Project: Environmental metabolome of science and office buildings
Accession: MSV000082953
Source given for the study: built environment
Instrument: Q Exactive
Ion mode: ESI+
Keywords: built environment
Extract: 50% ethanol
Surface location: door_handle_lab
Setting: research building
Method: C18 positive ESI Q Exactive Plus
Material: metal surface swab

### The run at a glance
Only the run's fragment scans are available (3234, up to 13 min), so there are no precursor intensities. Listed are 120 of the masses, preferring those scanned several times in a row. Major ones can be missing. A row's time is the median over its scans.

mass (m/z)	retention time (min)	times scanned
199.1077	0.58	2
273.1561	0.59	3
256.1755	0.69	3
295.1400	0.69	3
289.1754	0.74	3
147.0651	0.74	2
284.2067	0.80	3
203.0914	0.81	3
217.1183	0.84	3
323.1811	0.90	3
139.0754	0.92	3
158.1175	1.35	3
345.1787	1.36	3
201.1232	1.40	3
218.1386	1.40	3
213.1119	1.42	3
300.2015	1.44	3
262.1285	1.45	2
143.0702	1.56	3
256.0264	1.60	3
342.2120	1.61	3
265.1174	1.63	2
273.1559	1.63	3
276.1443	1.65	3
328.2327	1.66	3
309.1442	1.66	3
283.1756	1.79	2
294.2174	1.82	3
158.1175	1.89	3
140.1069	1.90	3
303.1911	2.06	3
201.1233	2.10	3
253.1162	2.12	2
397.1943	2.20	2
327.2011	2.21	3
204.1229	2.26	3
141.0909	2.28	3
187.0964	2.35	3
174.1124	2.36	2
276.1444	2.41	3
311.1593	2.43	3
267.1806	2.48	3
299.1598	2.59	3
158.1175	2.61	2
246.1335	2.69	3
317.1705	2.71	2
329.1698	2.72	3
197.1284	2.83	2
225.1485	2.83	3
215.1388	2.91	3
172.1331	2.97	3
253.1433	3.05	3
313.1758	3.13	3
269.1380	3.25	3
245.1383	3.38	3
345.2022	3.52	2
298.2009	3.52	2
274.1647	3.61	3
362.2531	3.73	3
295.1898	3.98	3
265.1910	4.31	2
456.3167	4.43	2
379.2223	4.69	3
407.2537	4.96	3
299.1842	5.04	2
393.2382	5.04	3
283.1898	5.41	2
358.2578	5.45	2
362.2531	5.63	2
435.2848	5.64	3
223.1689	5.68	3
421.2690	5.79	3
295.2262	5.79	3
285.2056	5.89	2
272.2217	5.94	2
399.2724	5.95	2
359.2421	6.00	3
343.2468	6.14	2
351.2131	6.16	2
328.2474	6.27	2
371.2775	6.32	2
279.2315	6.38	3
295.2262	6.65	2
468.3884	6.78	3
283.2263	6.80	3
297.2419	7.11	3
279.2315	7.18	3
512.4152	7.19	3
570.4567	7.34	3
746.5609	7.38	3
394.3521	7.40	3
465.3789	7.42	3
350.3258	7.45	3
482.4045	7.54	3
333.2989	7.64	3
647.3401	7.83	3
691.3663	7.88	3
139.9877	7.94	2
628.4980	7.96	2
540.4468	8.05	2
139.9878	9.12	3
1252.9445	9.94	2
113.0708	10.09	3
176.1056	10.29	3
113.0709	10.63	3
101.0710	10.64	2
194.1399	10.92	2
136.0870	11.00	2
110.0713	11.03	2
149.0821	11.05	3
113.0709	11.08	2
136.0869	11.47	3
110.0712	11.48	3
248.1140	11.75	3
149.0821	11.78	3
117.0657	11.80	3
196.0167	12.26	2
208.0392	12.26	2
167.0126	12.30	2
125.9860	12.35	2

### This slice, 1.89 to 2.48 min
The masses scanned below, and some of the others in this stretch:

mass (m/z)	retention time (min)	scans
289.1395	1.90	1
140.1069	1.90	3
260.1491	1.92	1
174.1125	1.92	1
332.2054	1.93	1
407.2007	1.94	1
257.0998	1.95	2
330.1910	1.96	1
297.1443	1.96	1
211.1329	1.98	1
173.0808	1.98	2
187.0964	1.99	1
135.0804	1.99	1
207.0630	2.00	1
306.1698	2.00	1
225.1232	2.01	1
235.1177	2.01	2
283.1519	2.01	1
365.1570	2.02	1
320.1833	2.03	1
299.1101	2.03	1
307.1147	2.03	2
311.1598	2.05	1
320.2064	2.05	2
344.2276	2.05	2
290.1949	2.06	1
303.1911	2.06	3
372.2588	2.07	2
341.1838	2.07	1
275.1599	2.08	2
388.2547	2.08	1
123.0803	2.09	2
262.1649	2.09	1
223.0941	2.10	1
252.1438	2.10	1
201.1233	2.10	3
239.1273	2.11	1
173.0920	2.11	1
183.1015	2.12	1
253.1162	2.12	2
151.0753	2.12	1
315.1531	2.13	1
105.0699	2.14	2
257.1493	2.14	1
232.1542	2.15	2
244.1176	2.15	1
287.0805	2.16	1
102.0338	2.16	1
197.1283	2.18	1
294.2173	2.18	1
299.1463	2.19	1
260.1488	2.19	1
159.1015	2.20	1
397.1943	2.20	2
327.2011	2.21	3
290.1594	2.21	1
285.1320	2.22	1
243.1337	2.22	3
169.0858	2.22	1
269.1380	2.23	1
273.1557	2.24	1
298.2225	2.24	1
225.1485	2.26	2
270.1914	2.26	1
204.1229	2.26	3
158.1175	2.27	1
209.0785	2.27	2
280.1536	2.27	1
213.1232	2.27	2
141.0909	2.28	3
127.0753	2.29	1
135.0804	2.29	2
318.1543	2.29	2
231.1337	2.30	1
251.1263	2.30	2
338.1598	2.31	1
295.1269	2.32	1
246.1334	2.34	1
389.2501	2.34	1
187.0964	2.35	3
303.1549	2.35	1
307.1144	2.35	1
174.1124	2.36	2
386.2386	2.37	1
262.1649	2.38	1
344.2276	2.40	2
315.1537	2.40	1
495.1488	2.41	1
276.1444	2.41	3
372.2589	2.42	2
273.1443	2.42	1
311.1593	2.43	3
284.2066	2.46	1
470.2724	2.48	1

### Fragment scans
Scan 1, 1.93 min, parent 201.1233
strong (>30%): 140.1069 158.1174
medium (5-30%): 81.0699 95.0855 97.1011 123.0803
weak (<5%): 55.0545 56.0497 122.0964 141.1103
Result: Composition C9H17N2O3+; not identified further. Confidence 1.00.
Annotated peaks: 56.0497 = C3H6N+ | 81.0699 = C6H9+ | 95.0855 = C7H11+ | 97.1011 = C7H13+ | 123.0803 = C8H11O+ (CH6N2O2 lost) | 140.1069 = C8H14NO+ (CH3NO2 lost) | 158.1174 = C8H16NO2+ (HNCO lost)

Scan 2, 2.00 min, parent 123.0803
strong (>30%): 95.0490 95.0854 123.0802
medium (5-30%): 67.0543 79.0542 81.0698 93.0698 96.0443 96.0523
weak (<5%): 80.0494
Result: Composition C8H11O+; not identified further. Confidence 1.00.
Annotated peaks: 67.0543 = C5H7+ (C3H4O lost) | 79.0542 = C6H7+ (C2H4O lost) | 81.0698 = C6H9+ (C2H2O lost) | 93.0698 = C7H9+ (CH2O lost) | 95.0490 = C6H7O+ (C2H4 lost) | 95.0854 = C7H11+ (CO lost) | 123.0802 = precursor

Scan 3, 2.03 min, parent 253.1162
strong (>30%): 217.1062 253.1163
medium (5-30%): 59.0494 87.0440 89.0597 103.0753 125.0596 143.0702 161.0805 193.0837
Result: By mass alone: 143.0702 C7H11O3+, 125.0596 C7H9O2+, 103.0753 C5H11O2+, 89.0597 C4H9O2+, 87.0440 C4H7O2+, 59.0494 C3H7O+.

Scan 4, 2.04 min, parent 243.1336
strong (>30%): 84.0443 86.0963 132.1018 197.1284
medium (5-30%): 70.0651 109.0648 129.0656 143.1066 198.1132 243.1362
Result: Likely formula C11H18N2O4 ([M+H]+, ion C11H19N2O4+). Confidence 0.90. Class: Carboxylic acids and derivatives.
Structure candidates for C11H18N2O4 [M+H]+, most likely first: 13% Pyroglutamylleucine, CC(C)CC(NC(=O)C1CCC(=O)N1)C(=O)O | 3% CC(C)CC1NC(=O)C(CCC(=O)O)NC1=O | 84% other
Annotated peaks: 70.0651 = C4H8N+ | 84.0443 = C4H6NO+ | 86.0963 = C5H12N+ | 109.0648 = C7H9O+ | 129.0656 = C5H9N2O2+ | 132.1018 = C6H14NO2+ | 143.1066 = C8H15O2+ | 197.1284 = C10H17N2O2+ (CH2O2 lost) | 198.1132 = C10H16NO3+ (CH3NO lost) | 243.1362 = precursor

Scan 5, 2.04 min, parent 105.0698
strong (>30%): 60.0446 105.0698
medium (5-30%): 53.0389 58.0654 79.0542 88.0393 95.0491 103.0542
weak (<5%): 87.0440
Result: Composition C8H9+; not identified further. A better scan would help confirm this.

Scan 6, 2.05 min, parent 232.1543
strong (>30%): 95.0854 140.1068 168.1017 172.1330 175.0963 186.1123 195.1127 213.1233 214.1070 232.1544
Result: Composition C11H22NO4+; not identified further. Confidence 0.99.
Annotated peaks: 95.0854 = C7H11+ | 140.1068 = C8H14NO+ (C3H8O3 lost) | 168.1017 = C9H14NO2+ | 172.1330 = C9H18NO2+ (C2H4O2 lost) | 175.0963 = C8H15O4+ (C3H7N lost) | 186.1123 = C9H16NO3+ (C2H6O lost) | 232.1544 = precursor

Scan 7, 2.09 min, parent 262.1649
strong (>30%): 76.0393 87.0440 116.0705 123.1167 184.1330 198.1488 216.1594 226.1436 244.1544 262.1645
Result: Likely formula C12H23NO5 ([M+H]+, ion C12H24NO5+). Confidence 0.95.
Structure candidates for C12H23NO5 [M+H]+, most likely first: 13% O=C(O)CNC(=O)CC(O)CCCCCCCO (in silico) | 87% other
Annotated peaks: 76.0393 = C2H6NO2+ | 87.0440 = C4H7O2+ | 116.0705 = C5H10NO2+ | 123.1167 = C9H15+ | 184.1330 = C10H18NO2+ (C2H6O3 lost) | 198.1488 = C11H20NO2+ (CH2O2 + H2O lost) | 216.1594 = C11H22NO3+ (CH2O2 lost) | 226.1436 = C12H20NO3+ (2 H2O lost) | 244.1544 = C12H22NO4+ (H2O lost) | 262.1645 = precursor

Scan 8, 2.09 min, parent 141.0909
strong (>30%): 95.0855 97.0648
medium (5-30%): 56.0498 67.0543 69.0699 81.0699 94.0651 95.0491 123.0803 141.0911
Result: Likely formula C8H12O2 ([M+H]+, ion C8H13O2+). Confidence 0.71.
Structure candidates for C8H14O3 [M+H-H2O]+, most likely first: 10% 2-Oxooctanoic acid, CCCCCCC(=O)C(=O)O | 4% 4-keto-n-caprylic acid, CCCCC(=O)CCC(=O)O | 86% other
Annotated peaks: 67.0543 = C5H7+ (C3H6O2 lost) | 69.0699 = C5H9+ (C3H4O2 lost) | 81.0699 = C6H9+ (C2H4O2 lost) | 95.0491 = C6H7O+ (C2H6O lost) | 95.0855 = C7H11+ (CH2O2 lost) | 97.0648 = C6H9O+ (C2H4O lost) | 123.0803 = C8H11O+ (H2O lost) | 141.0911 = precursor

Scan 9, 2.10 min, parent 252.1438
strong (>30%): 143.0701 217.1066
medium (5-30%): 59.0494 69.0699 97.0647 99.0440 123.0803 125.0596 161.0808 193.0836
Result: Likely formula C10H18O6 ([M+NH4]+, ion C10H22NO6+). Confidence 0.94. Class: Hydroxy acids and derivatives.
Structure candidates for C10H18O6 [M+NH4]+, most likely first: 13% 7-(2,3-dihydroxypropoxy)-7-oxoheptanoic acid, O=C(O)CCCCCC(=O)OCC(O)CO (in silico) | 5% O=C(O)CCCCCC(=O)OC(CO)CO (in silico) | 82% other
Annotated peaks: 59.0494 = C3H7O+ | 69.0699 = C5H9+ | 97.0647 = C6H9O+ | 99.0440 = C5H7O2+ | 123.0803 = C8H11O+ | 125.0596 = C7H9O2+ | 143.0701 = C7H11O3+ | 161.0808 = C7H13O4+ (C3H9NO2 lost) | 217.1066 = C10H17O5+ (H2O + NH3 lost)

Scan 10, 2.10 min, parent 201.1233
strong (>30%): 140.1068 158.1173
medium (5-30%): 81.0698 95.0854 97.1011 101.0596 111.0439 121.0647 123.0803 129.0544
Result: Composition C9H17N2O3+; not identified further. Confidence 1.00.
Annotated peaks: 81.0698 = C6H9+ | 95.0854 = C7H11+ | 97.1011 = C7H13+ | 101.0596 = C5H9O2+ | 111.0439 = C6H7O2+ (C3H10N2O lost) | 121.0647 = C8H9O+ | 123.0803 = C8H11O+ (CH6N2O2 lost) | 129.0544 = C6H9O3+ (C3H8N2 lost) | 140.1068 = C8H14NO+ (CH3NO2 lost) | 158.1173 = C8H16NO2+ (HNCO lost)

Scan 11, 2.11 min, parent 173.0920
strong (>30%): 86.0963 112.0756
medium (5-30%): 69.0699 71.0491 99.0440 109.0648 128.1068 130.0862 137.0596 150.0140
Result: Composition C7H13N2O3+; not identified further. Confidence 0.99.
Annotated peaks: 69.0699 = C5H9+ | 71.0491 = C4H7O+ | 86.0963 = C5H12N+ (C2HNO3 lost) | 99.0440 = C5H7O2+ (C2H6N2O lost) | 112.0756 = C6H10NO+ (CH3NO2 lost) | 130.0862 = C6H12NO2+ (HNCO lost)

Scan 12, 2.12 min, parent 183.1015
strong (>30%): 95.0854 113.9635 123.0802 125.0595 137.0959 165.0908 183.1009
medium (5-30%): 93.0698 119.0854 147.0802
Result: Composition C10H15O3+; not identified further. Confidence 1.00.
Annotated peaks: 93.0698 = C7H9+ (C3H6O3 lost) | 95.0854 = C7H11+ (C3H4O3 lost) | 119.0854 = C9H11+ (CH2O2 + H2O lost) | 123.0802 = C8H11O+ (C2H4O2 lost) | 125.0595 = C7H9O2+ (C3H6O lost) | 137.0959 = C9H13O+ (CH2O2 lost) | 147.0802 = C10H11O+ (2 H2O lost) | 165.0908 = C10H13O2+ (H2O lost) | 183.1009 = precursor

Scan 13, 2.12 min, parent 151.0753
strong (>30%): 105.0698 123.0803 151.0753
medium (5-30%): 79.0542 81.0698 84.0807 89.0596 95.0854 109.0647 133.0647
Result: Composition C9H11O2+; not identified further. Confidence 1.00.
Annotated peaks: 79.0542 = C6H7+ (C3H4O2 lost) | 81.0698 = C6H9+ (C3H2O2 lost) | 95.0854 = C7H11+ (C2O2 lost) | 105.0698 = C8H9+ (CH2O2 lost) | 109.0647 = C7H9O+ (C2H2O lost) | 123.0803 = C8H11O+ (CO lost) | 133.0647 = C9H9O+ (H2O lost) | 151.0753 = precursor

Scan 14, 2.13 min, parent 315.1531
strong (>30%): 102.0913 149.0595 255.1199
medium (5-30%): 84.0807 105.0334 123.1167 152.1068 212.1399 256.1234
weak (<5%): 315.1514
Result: By mass alone: 152.1068 C9H14NO+, 123.1167 C9H15+, 102.0913 C5H12NO+, 84.0807 C5H10N+.

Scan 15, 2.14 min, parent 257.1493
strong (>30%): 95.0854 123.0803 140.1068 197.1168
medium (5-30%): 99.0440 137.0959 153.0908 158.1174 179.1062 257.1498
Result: Composition C12H21N2O4+; not identified further. Another ion of the same compound would help confirm this. Confidence 0.97.
Annotated peaks: 95.0854 = C7H11+ | 99.0440 = C5H7O2+ | 123.0803 = C8H11O+ | 137.0959 = C9H13O+ | 140.1068 = C8H14NO+ | 153.0908 = C9H13O2+ | 158.1174 = C8H16NO2+ (C4H5NO2 lost) | 179.1062 = C11H15O2+ (CH6N2O2 lost) | 197.1168 = C11H17O3+ (CH4N2O lost) | 257.1498 = precursor

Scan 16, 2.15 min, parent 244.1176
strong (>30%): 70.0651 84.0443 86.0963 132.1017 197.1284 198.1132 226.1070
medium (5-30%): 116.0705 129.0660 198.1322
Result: Composition C11H18NO5+; not identified further. Confidence 1.00. Class: Carboxylic acids and derivatives. Possibly formed in the source.
Annotated peaks: 70.0651 = C4H8N+ | 84.0443 = C4H6NO+ | 86.0963 = C5H12N+ | 116.0705 = C5H10NO2+ | 132.1017 = C6H14NO2+ | 198.1132 = C10H16NO3+ (CH2O2 lost) | 226.1070 = C11H16NO4+ (H2O lost)

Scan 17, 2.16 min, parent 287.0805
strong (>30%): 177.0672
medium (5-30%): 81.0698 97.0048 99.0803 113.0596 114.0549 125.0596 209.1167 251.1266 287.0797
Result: Tentative composition C9H21O6P2+. Confidence 0.59.
Structure candidates for C9H20O6P2 [M+H]+, most likely first: 24% CCC1(COP(C)(=O)OC)COP(C)(=O)OC1 | 3% COP1(=O)OC(C)(P(=O)(OC)OC)CC1(C)C | 73% other
Annotated peaks: 81.0698 = C6H9+ | 97.0048 = CH6O3P+ | 99.0803 = C6H11O+ | 113.0596 = C6H9O2+ | 125.0596 = C7H9O2+ | 177.0672 = C7H14O3P+ | 287.0797 = precursor

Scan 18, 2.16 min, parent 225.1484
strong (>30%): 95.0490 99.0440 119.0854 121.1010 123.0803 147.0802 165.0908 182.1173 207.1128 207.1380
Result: Precursor loses H2O to 207.1380. By mass alone: 123.0803 C8H11O+, 121.1010 C9H13+, 119.0854 C9H11+, 99.0440 C5H7O2+, 95.0490 C6H7O+.

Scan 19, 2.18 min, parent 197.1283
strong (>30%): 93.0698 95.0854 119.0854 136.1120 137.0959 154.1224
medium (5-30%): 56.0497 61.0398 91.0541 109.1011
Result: Tentative composition C10H17N2O2+. Another ion of the same compound would help confirm this. Confidence 0.88.
Annotated peaks: 56.0497 = C3H6N+ | 91.0541 = C7H7+ | 93.0698 = C7H9+ | 95.0854 = C7H11+ | 109.1011 = C8H13+ (C2H4N2O2 lost) | 119.0854 = C9H11+ (CH6N2O2 lost) | 136.1120 = C9H14N+ (CH3NO2 lost) | 137.0959 = C9H13O+ (CH4N2O lost) | 154.1224 = C9H16NO+ (HNCO lost)

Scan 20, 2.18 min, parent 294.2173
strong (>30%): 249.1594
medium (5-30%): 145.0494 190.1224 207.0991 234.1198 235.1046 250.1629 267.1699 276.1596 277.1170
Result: Likely formula C16H24N2O2 ([M+NH4]+, ion C16H28N3O2+). Confidence 0.71.
Annotated peaks: 190.1224 = C12H16NO+ | 249.1594 = C14H21N2O2+ (C2H7N lost)

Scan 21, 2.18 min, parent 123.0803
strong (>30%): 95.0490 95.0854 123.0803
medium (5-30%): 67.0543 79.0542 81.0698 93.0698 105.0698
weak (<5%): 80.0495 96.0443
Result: Composition C8H11O+; not identified further. Confidence 1.00.
Annotated peaks: 67.0543 = C5H7+ (C3H4O lost) | 79.0542 = C6H7+ (C2H4O lost) | 81.0698 = C6H9+ (C2H2O lost) | 93.0698 = C7H9+ (CH2O lost) | 95.0490 = C6H7O+ (C2H4 lost) | 95.0854 = C7H11+ (CO lost) | 105.0698 = C8H9+ (H2O lost) | 123.0803 = precursor

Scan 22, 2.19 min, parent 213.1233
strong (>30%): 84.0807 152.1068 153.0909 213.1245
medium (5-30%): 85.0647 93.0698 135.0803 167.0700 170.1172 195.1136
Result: Composition C10H17N2O3+; not identified further. Confidence 1.00.
Annotated peaks: 84.0807 = C5H10N+ | 85.0647 = C5H9O+ | 93.0698 = C7H9+ | 135.0803 = C9H11O+ (CH6N2O2 lost) | 152.1068 = C9H14NO+ (CH3NO2 lost) | 153.0909 = C9H13O2+ (CH4N2O lost) | 167.0700 = C9H11O3+ (CH6N2 lost) | 170.1172 = C9H16NO2+ (HNCO lost) | 195.1136 = C10H15N2O2+ (H2O lost) | 213.1245 = precursor

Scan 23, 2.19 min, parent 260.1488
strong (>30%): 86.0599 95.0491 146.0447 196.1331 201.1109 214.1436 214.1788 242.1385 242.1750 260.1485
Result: Likely formula C12H21NO5 ([M+H]+, ion C12H22NO5+). Confidence 0.92.
Annotated peaks: 86.0599 = C4H8NO+ | 95.0491 = C6H7O+ | 146.0447 = C5H8NO4+ | 196.1331 = C11H18NO2+ (CH2O2 + H2O lost) | 214.1436 = C11H20NO3+ (CH2O2 lost) | 242.1385 = C12H20NO4+ (H2O lost) | 260.1485 = precursor

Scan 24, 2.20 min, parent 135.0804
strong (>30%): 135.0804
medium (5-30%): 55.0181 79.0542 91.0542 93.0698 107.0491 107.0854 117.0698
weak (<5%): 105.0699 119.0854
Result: Composition C9H11O+; not identified further. Confidence 1.00.
Annotated peaks: 55.0181 = C3H3O+ (C6H8 lost) | 79.0542 = C6H7+ (C3H4O lost) | 91.0542 = C7H7+ (C2H4O lost) | 93.0698 = C7H9+ (C2H2O lost) | 105.0699 = C8H9+ (CH2O lost) | 107.0491 = C7H7O+ (C2H4 lost) | 107.0854 = C8H11+ (CO lost) | 117.0698 = C9H9+ (H2O lost) | 135.0804 = precursor

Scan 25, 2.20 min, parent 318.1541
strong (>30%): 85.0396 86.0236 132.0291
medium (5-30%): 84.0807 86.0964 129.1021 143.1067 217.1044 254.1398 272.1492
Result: Likely formula C14H23NO7 ([M+H]+, ion C14H24NO7+). Confidence 0.83.
Annotated peaks: 84.0807 = C5H10N+ | 86.0236 = C3H4NO2+ | 86.0964 = C5H12N+ | 132.0291 = C4H6NO4+ | 143.1067 = C8H15O2+ | 272.1492 = C13H22NO5+ (CH2O2 lost)

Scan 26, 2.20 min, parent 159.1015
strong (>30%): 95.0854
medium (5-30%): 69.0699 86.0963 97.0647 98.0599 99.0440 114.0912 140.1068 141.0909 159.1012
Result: Precursor loses CH2O2 + H2O to 95.0854. By mass alone: 141.0909 C8H13O2+, 114.0912 C6H12NO+, 99.0440 C5H7O2+, 98.0599 C5H8NO+, 97.0647 C6H9O+, 95.0854 C7H11+, 86.0963 C5H12N+, 69.0699 C5H9+.

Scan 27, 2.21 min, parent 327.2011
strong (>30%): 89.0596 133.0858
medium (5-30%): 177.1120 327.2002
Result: Composition C14H31O8+; not identified further. Confidence 1.00. Class: Organooxygen compounds.
Annotated peaks: 89.0596 = C4H9O2+ | 133.0858 = C6H13O3+ | 177.1120 = C8H17O4+ | 327.2002 = precursor

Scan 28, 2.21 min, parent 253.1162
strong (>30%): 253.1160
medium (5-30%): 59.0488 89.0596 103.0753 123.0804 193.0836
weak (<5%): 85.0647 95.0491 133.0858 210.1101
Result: Tentative composition C10H18N2NaO4+. This spectrum alone may not be enough to confirm it. Confidence 0.68.
Structure candidates for C10H18N2O4 [M+Na]+, most likely first: 47% N,N'-Diacetyl-lysine, CC(=O)NCCCCC(NC(C)=O)C(=O)O | 53% other
Annotated peaks: 59.0488 = C3H7O+ | 85.0647 = C5H9O+ | 89.0596 = C4H9O2+ | 95.0491 = C6H7O+ | 103.0753 = C5H11O2+ | 123.0804 = C8H11O+ | 133.0858 = C6H13O3+ | 193.0836 = C9H14NaO3+ (CH4N2O lost) | 210.1101 = C9H17NNaO3+ (HNCO lost) | 253.1160 = precursor

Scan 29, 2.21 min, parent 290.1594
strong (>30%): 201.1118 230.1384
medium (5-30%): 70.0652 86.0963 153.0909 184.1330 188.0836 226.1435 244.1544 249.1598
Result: Composition C13H24NO6+; not identified further. Confidence 0.90.
Annotated peaks: 70.0652 = C4H8N+ | 86.0963 = C5H12N+ | 153.0909 = C9H13O2+ | 184.1330 = C10H18NO2+ | 188.0836 = C12H12O2+• | 201.1118 = C10H17O4+ (C3H7NO2 lost) | 226.1435 = C12H20NO3+ (CH2O2 + H2O lost) | 230.1384 = C11H20NO4+ (C2H4O2 lost) | 244.1544 = C12H22NO4+ (CH2O2 lost)

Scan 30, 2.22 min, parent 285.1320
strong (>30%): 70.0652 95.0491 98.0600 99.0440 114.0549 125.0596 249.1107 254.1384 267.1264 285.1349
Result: Precursor loses 2 H2O to 249.1107. By mass alone: 125.0596 C7H9O2+, 114.0549 C5H8NO2+, 99.0440 C5H7O2+, 98.0600 C5H8NO+, 95.0491 C6H7O+, 70.0652 C4H8N+.

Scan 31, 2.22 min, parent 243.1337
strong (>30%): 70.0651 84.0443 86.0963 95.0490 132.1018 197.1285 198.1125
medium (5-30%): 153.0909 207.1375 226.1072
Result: Composition C11H19N2O4+; not identified further. Confidence 1.00. Class: Carboxylic acids and derivatives.
Annotated peaks: 70.0651 = C4H8N+ | 84.0443 = C4H6NO+ | 86.0963 = C5H12N+ | 95.0490 = C6H7O+ | 132.1018 = C6H14NO2+ | 153.0909 = C9H13O2+ (C2H6N2O2 lost) | 197.1285 = C10H17N2O2+ (CH2O2 lost) | 198.1125 = C10H16NO3+ (CH3NO lost) | 226.1072 = C11H16NO4+ (NH3 lost)

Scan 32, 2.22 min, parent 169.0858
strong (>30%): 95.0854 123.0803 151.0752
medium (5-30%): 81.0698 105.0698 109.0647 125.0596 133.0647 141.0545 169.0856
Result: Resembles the [M+H]+ spectrum of Terrein (CCCC1CC(=O)C(=O)C1=O, m/z 155.0703); the precursor differs by +CH2. 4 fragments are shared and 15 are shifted. So [M+H]+ of C9H12O3. The scaffold is a hypothesis.
Annotated peaks: 81.0698 = C6H9+ (C3H4O3 lost) | 95.0854 = C7H11+ (C2H2O3 lost) | 105.0698 = C8H9+ (CH2O2 + H2O lost) | 109.0647 = C7H9O+ (C2H4O2 lost) | 123.0803 = C8H11O+ (CH2O2 lost) | 125.0596 = C7H9O2+ (C2H4O lost) | 133.0647 = C9H9O+ (2 H2O lost) | 151.0752 = C9H11O2+ (H2O lost) | 169.0856 = precursor

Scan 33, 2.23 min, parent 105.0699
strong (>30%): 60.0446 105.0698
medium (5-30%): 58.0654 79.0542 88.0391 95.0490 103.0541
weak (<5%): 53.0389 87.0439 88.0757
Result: Composition C8H9+; not identified further. A better scan would help confirm this.

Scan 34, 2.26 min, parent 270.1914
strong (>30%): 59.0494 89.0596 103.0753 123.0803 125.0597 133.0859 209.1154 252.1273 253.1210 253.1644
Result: Tentative composition C11H28NO6+. A better scan would help confirm this. Confidence 0.76.
Annotated peaks: 59.0494 = C3H7O+ | 89.0596 = C4H9O2+ | 103.0753 = C5H11O2+ | 123.0803 = C8H11O+ | 125.0597 = C7H9O2+ | 133.0859 = C6H13O3+ | 253.1644 = C11H25O6+ (NH3 lost)

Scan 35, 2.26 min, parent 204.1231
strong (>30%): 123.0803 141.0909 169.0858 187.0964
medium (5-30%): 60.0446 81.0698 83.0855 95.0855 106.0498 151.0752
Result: Composition C9H18NO4+; not identified further. Confidence 1.00.
Annotated peaks: 81.0698 = C6H9+ | 83.0855 = C6H11+ | 95.0855 = C7H11+ | 123.0803 = C8H11O+ | 141.0909 = C8H13O2+ (CH5NO2 lost) | 151.0752 = C9H11O2+ (2 H2O + NH3 lost) | 169.0858 = C9H13O3+ (H2O + NH3 lost) | 187.0964 = C9H15O4+ (NH3 lost)

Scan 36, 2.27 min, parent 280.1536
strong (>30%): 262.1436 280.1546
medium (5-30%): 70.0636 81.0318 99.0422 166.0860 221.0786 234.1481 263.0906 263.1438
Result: Composition C15H22NO4+; not identified further.

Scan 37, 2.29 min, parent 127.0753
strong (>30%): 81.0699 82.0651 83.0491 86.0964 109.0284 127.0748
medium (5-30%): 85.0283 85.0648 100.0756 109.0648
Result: Precursor loses H2O to 109.0648, C2H2O to 85.0648, C3H6 to 85.0283, CH2O2 to 81.0699. By mass alone: 109.0648 C7H9O+, 85.0648 C5H9O+, 85.0283 C4H5O2+, 83.0491 C5H7O+, 82.0651 C5H8N+, 81.0699 C6H9+.

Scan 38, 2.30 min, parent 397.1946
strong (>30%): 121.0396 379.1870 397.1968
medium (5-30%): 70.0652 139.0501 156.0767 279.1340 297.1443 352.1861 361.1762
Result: By mass alone: 156.0767 C6H10N3O2+, 139.0501 C6H7N2O2+, 70.0652 C4H8N+.

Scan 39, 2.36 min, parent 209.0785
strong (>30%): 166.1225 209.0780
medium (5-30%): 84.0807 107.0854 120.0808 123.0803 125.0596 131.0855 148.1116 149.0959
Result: By mass alone: 125.0596 C7H9O2+, 123.0803 C8H11O+, 107.0854 C8H11+.

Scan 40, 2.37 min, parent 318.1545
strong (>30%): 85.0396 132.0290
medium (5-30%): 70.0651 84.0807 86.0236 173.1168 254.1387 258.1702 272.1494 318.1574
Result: Likely formula C14H23NO7 ([M+H]+, ion C14H24NO7+). Confidence 0.83.
Annotated peaks: 70.0651 = C4H8N+ | 84.0807 = C5H10N+ | 86.0236 = C3H4NO2+ | 132.0290 = C4H6NO4+ | 173.1168 = C9H17O3+ | 254.1387 = C13H20NO4+ (CH2O2 + H2O lost) | 272.1494 = C13H22NO5+ (CH2O2 lost) | 318.1574 = precursor

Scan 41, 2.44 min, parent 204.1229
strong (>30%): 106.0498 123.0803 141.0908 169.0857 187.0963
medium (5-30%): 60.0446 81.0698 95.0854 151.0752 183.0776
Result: Composition C9H18NO4+; not identified further. Confidence 1.00.
Annotated peaks: 81.0698 = C6H9+ | 95.0854 = C7H11+ | 123.0803 = C8H11O+ | 141.0908 = C8H13O2+ (CH5NO2 lost) | 151.0752 = C9H11O2+ (2 H2O + NH3 lost) | 169.0857 = C9H13O3+ (H2O + NH3 lost) | 187.0963 = C9H15O4+ (NH3 lost)

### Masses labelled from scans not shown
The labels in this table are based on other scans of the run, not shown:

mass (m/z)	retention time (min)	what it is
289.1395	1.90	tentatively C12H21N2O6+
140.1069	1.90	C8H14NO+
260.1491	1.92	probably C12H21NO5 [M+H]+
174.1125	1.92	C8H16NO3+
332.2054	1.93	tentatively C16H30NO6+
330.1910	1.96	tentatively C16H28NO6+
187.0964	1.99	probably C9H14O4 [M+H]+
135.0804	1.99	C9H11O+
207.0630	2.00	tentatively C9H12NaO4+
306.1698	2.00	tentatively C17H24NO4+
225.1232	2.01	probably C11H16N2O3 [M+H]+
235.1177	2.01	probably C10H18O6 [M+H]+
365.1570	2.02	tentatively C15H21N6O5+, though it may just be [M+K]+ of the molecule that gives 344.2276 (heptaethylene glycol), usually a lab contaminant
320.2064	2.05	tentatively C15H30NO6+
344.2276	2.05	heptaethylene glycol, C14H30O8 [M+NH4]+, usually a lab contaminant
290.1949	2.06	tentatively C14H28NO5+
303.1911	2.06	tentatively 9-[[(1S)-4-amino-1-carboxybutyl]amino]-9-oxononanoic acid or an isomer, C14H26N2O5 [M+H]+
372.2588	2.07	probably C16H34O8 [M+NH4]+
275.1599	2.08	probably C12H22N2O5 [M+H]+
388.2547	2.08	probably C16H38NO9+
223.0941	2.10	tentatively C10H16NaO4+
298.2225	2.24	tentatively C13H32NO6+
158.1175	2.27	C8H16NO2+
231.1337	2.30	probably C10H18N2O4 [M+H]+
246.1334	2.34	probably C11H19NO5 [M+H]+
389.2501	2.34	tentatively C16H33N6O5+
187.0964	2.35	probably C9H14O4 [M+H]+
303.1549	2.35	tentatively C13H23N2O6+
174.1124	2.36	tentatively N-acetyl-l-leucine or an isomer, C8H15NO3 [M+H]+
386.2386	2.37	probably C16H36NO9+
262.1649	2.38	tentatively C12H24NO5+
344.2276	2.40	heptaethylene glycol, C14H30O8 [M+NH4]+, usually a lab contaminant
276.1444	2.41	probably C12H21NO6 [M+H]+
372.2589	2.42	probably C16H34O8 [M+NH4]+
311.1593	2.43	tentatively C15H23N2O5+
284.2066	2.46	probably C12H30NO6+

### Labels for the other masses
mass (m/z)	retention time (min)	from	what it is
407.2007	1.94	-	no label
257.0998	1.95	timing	probably [M+Na]+ of the molecule that gives 235.1177 (C10H18O6)
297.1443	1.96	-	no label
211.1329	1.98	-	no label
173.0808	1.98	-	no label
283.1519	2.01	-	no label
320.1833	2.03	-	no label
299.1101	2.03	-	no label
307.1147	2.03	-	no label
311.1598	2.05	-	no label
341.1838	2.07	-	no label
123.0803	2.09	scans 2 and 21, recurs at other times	C8H11O+ (perhaps background, or a peak's tail)
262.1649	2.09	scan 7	probably C12H23NO5 [M+H]+
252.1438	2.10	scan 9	probably C10H18O6 [M+NH4]+
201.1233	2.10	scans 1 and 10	C9H17N2O3+
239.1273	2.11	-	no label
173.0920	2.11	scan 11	C7H13N2O3+
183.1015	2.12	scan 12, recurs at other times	C10H15O3+ (perhaps background, or a peak's tail)
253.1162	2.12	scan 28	tentatively C10H18N2NaO4+
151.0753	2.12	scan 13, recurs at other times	C9H11O2+ (perhaps background, or a peak's tail)
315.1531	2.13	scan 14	no label
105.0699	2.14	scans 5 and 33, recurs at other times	probably C8H9+ (perhaps background, or a peak's tail)
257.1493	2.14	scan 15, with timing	probably [M+H-H2O]+ of the molecule that gives 275.1599 (C12H22N2O5)
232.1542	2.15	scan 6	C11H22NO4+
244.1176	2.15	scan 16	C11H18NO5+
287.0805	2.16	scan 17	tentatively C9H21O6P2+
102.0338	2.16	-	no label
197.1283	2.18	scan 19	tentatively C10H17N2O2+
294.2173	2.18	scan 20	probably C16H24N2O2 [M+NH4]+
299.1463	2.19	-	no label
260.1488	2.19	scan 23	probably C12H21NO5 [M+H]+
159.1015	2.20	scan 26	no label
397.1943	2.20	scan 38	no label
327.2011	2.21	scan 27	C14H31O8+, in a PEG-type series, so probably a contaminant
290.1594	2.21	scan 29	C13H24NO6+
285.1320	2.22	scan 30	no label
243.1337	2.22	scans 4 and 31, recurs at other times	probably C11H18N2O4 [M+H]+ (perhaps background, or a peak's tail)
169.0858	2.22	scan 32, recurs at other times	probably C9H12O3 [M+H]+ (perhaps background, or a peak's tail)
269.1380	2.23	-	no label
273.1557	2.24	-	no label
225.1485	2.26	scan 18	no label
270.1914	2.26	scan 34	tentatively C11H28NO6+
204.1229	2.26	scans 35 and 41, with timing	probably [M+NH4]+ of the molecule that gives 187.0964 (C9H14O4)
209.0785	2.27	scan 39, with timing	probably [M+Na]+ of the molecule that gives 187.0964 (C9H14O4)
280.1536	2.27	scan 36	probably C15H22NO4+
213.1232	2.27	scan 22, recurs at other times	C10H17N2O3+ (perhaps background, or a peak's tail)
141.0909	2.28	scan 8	probably C8H12O2 [M+H]+
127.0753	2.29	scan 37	no label
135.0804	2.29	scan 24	C9H11O+
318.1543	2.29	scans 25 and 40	probably C14H23NO7 [M+H]+
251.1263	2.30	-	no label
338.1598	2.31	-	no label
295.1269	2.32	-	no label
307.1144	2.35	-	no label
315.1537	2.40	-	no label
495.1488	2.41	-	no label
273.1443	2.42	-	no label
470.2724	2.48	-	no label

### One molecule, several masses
- At 2.01 min, 2 masses probably come from one molecule, C10H18O6: 235.1177 [M+H]+ and 257.0998 [M+Na]+.
- At 2.08 min, 2 masses probably come from one molecule, C12H22N2O5: 275.1599 [M+H]+ and 257.1493 [M+H-H2O]+.
- At 2.35 min, 3 masses probably come from one molecule, C9H14O4: 187.0964 [M+H]+, 209.0785 [M+Na]+ and 204.1229 [M+NH4]+.